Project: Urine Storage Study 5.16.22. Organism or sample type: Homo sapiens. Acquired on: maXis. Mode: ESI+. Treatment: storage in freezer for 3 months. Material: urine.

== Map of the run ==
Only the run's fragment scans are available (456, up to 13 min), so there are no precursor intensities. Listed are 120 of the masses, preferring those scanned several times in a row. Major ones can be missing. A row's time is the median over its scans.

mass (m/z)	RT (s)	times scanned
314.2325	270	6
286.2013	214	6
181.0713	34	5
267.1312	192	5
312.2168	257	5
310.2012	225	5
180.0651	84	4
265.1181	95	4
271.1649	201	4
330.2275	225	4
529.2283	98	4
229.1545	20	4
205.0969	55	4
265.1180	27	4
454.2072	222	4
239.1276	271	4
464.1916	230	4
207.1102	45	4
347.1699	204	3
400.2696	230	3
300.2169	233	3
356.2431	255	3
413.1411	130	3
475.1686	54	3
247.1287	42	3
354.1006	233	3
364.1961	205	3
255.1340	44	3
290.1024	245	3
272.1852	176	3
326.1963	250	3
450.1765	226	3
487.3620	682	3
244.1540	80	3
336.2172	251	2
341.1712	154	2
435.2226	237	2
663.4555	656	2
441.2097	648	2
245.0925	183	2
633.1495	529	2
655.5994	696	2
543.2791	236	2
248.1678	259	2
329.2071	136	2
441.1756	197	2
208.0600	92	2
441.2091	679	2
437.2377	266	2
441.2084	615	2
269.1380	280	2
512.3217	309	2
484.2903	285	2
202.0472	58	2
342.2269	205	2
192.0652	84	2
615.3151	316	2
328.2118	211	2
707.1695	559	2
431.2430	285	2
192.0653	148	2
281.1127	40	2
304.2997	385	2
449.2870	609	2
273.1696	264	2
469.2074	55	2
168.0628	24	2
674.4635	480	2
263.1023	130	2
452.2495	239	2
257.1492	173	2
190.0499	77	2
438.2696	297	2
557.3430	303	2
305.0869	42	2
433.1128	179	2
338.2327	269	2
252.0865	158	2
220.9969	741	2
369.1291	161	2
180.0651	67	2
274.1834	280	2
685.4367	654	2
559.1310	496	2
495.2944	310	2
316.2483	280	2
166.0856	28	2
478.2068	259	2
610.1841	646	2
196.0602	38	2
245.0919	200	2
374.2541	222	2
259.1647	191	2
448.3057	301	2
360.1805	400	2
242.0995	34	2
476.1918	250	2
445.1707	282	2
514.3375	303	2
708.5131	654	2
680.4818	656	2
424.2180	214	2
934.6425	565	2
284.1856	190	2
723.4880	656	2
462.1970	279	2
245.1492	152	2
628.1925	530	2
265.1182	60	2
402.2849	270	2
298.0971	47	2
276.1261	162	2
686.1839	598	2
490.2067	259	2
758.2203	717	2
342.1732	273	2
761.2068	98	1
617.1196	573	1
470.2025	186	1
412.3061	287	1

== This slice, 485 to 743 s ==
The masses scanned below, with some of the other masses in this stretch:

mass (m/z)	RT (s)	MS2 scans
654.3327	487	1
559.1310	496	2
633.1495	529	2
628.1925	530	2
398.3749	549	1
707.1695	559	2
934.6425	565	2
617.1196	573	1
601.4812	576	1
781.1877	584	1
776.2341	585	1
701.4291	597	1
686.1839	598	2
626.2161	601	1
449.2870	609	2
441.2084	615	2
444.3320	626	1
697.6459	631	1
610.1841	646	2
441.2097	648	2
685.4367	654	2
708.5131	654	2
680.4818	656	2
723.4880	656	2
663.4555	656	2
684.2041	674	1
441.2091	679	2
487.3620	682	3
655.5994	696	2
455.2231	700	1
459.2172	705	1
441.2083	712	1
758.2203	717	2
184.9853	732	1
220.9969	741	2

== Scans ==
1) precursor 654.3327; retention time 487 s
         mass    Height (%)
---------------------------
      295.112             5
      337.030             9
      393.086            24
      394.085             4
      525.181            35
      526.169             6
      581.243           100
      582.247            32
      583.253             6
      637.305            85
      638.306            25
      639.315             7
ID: Best ion formula, uncertain: C33H54NO8P2+. The call may need more than this one scan.
Candidates for C33H50O8P2 [M+NH4]+, with the chance of each:
- 30% CC(C)(C)c1ccc(OP2(=O)OCC3(CO2)COP(=O)(Oc2ccc(C(C)(C)C)cc2C(C)(C)C)OC3)c(C(C)(C)C)c1
- 70% not listed
Peaks:
- 637.305: C33H51O8P2+ (NH3 lost)
- 581.243: C29H43O8P2+ (C4H11N lost)
- 525.181: C25H35O8P2+
- 393.086: C15H23O8P2+
- 295.112: C22H15O+

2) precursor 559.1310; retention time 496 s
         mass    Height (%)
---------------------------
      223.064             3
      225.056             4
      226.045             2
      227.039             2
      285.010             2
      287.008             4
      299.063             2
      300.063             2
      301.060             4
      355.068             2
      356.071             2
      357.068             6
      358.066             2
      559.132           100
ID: Ion C25H27N4O7S2+, likely [M+H]+ of C25H26N4O7S2; structure open. This scan alone may not settle the call.
Candidates for C25H26N4O7S2 [M+H]+, with the chance of each:
- 34% COc1cccc(C=NNC(=O)C2CN(S(=O)(=O)c3ccccc3)CCN2S(=O)(=O)c2ccccc2)c1O
- 5% COc1cc(C=NNC(=O)C2CN(S(=O)(=O)c3ccccc3)CCN2S(=O)(=O)c2ccccc2)ccc1O
- 61% not listed
Peaks:
- 559.132: C25H27N4O7S2+ (precursor)
- 226.045: C8H8N3O5+

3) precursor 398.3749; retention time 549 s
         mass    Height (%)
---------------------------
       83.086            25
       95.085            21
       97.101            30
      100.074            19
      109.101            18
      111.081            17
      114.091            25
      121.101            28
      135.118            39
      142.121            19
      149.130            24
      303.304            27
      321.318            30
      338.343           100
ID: Low-mass fragments fit 121.101 C9H13+, 114.091 C6H12NO+, 111.081 C7H11O+, 109.101 C8H13+, 97.101 C7H13+, 95.085 C7H11+, 83.086 C6H11+.

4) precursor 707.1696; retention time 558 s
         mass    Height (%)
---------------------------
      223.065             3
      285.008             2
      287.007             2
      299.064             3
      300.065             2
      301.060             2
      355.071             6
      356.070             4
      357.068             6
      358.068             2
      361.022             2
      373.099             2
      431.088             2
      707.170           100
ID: Reads as siloxane background ion. This scan alone may not settle the call.

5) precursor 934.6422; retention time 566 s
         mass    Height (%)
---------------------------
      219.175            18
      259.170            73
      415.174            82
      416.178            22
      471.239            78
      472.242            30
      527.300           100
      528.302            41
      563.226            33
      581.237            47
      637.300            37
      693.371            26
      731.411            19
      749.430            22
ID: Best ion formula, uncertain: C56H88NO10+. This scan alone may not settle the call.
Peaks:
- 637.300: C36H45O10+
- 581.237: C32H37O10+
- 527.300: C31H43O7+
- 471.239: C30H33NO4+•
- 415.174: C23H27O7+
- 259.170: C17H23O2+
- 219.175: C15H23O+

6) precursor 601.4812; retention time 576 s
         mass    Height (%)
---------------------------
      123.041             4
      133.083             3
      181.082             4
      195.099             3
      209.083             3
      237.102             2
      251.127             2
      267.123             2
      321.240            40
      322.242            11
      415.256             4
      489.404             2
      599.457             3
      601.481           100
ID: Best ion formula, uncertain: C36H66NaO5+. This scan alone may not settle the call.
Peaks:
- 601.481: C36H66NaO5+ (precursor)
- 321.240: C18H34NaO3+
- 251.127: C14H19O4+
- 195.099: C9H16NaO3+
- 123.041: C5H8NaO2+

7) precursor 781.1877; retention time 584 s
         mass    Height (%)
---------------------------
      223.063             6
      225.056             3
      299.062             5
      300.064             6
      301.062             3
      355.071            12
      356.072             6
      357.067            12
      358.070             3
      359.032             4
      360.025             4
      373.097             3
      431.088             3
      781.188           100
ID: Reads as siloxane background ion. This scan alone may not settle the call.

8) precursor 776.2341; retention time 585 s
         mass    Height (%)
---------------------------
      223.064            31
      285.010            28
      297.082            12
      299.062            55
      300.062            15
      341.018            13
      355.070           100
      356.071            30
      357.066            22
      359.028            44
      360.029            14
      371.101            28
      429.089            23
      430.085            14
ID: Reads as siloxane background ion.

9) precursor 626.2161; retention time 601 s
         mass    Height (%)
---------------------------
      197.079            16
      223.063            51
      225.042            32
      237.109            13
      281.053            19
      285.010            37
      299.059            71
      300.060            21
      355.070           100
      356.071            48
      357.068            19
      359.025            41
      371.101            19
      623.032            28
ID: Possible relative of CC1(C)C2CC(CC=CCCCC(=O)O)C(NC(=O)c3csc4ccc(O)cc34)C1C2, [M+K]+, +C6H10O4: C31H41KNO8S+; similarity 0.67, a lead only.

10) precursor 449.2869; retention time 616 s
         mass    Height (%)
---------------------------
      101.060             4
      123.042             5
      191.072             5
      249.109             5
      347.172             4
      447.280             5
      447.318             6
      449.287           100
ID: Best ion formula, uncertain: C24H42NaO6+. This ion alone may not settle the call.

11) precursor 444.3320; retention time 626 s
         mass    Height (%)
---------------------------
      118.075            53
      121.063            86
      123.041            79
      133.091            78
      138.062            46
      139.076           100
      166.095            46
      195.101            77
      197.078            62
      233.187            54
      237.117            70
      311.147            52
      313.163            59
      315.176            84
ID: Composition C24H46NO6+; not identified further. This scan alone may not settle the call.

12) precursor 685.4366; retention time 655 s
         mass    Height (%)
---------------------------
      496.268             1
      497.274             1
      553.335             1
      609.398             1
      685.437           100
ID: Best ion formula, uncertain: C42H63NaO4P+. This ion alone may not settle the call.

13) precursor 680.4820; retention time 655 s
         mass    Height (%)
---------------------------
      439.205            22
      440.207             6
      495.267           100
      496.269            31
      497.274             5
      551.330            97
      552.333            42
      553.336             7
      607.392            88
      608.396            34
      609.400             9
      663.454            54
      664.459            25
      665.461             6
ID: [M+NH4]+ of C42H63O4P, probably Tris(2,4-di-tert-butylphenyl)phosphate, CC(C)(C)c1ccc(OP(=O)(Oc2ccc(C(C)(C)C)cc2C(C)(C)C)Oc2ccc(C(C)(C)C)cc2C(C)(C)C)c(C(C)(C)C)c1. Class: Organic phosphoric acids and derivatives.
Candidates for C42H63O4P [M+NH4]+, with the chance of each:
- 80% Tris(2,4-di-tert-butylphenyl)phosphate, CC(C)(C)c1ccc(OP(=O)(Oc2ccc(C(C)(C)C)cc2C(C)(C)C)Oc2ccc(C(C)(C)C)cc2C(C)(C)C)c(C(C)(C)C)c1
- 20% not listed
Peaks:
- 663.454: C42H64O4P+ (NH3 lost)
- 607.392: C38H56O4P+ (C4H11N lost)
- 551.330: C34H48O4P+
- 495.267: C30H40O4P+

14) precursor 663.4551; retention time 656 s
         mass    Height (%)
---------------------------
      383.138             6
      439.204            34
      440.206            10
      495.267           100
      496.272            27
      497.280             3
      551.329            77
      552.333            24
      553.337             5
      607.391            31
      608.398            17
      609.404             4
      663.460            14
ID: Comes out with scan 13, and the two masses fit one molecule, C42H63O4P, as [M+NH4]+ there and [M+H]+ here. [M+H]+ of Tris(2,4-di-tert-butylphenyl)phosphate (C42H63O4P); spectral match. CC(C)(C)c1ccc(OP(=O)(Oc2ccc(C(C)(C)C)cc2C(C)(C)C)Oc2ccc(C(C)(C)C)cc2C(C)(C)C)c(C(C)(C)C)c1.
Peaks:
- 609.404: C38H58O4P+ (C4H6 lost)
- 608.398: C38H57O4P+•
- 607.391: C38H56O4P+ (C4H8 lost)
- 551.329: C34H48O4P+
- 495.267: C30H40O4P+
- 439.204: C26H32O4P+
- 383.138: C22H24O4P+

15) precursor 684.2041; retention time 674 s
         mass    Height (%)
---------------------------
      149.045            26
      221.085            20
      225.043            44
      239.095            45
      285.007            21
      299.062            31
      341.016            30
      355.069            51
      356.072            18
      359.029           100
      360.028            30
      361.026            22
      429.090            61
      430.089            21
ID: Reads as siloxane background ion. This scan alone may not settle the call.

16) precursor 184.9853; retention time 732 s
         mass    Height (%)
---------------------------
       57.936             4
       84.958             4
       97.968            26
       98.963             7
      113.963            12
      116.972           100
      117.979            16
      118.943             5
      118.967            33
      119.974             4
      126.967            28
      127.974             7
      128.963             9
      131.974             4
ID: Reads as inorganic or metal-containing ion.

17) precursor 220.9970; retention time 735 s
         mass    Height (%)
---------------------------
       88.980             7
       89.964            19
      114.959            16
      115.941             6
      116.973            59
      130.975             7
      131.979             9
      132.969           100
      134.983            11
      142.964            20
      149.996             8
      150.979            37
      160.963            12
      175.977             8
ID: Reads as inorganic or metal-containing ion.

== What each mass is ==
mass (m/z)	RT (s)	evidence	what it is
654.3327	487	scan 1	tentatively C33H54NO8P2+
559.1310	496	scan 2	probably C25H26N4O7S2 [M+H]+
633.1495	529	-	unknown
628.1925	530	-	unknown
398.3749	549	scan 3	unknown
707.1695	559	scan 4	probably a siloxane background ion
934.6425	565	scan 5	tentatively C56H88NO10+
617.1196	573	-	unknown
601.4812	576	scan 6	tentatively C36H66NaO5+
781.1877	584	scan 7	probably a siloxane background ion
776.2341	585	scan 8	probably a siloxane background ion
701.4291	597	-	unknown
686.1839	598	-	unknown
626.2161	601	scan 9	unknown
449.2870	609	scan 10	tentatively C24H42NaO6+
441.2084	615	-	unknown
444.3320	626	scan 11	probably C24H46NO6+
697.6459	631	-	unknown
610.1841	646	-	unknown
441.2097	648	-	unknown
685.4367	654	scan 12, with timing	probably [M+Na]+ of the molecule that gives 663.4555 (putatively Tris(2,4-di-tert-butylphenyl)phosphate), usually a lab contaminant
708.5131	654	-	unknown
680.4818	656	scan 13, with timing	probably [M+NH4]+ of the molecule that gives 663.4555 (putatively Tris(2,4-di-tert-butylphenyl)phosphate), usually a lab contaminant
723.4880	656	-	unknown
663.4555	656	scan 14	putatively Tris(2,4-di-tert-butylphenyl)phosphate, C42H63O4P [M+H]+, usually a lab contaminant
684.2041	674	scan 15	probably a siloxane background ion
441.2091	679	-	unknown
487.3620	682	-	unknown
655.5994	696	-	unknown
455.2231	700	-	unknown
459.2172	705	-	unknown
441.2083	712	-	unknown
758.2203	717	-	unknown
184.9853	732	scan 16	probably an inorganic or metal-containing ion
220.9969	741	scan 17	probably an inorganic or metal-containing ion

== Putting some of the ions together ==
- At 656 s, 3 masses probably come from one molecule, putatively Tris(2,4-di-tert-butylphenyl)phosphate (C42H63O4P), usually a lab contaminant: 663.4555 [M+H]+, 685.4367 [M+Na]+ and 680.4818 [M+NH4]+.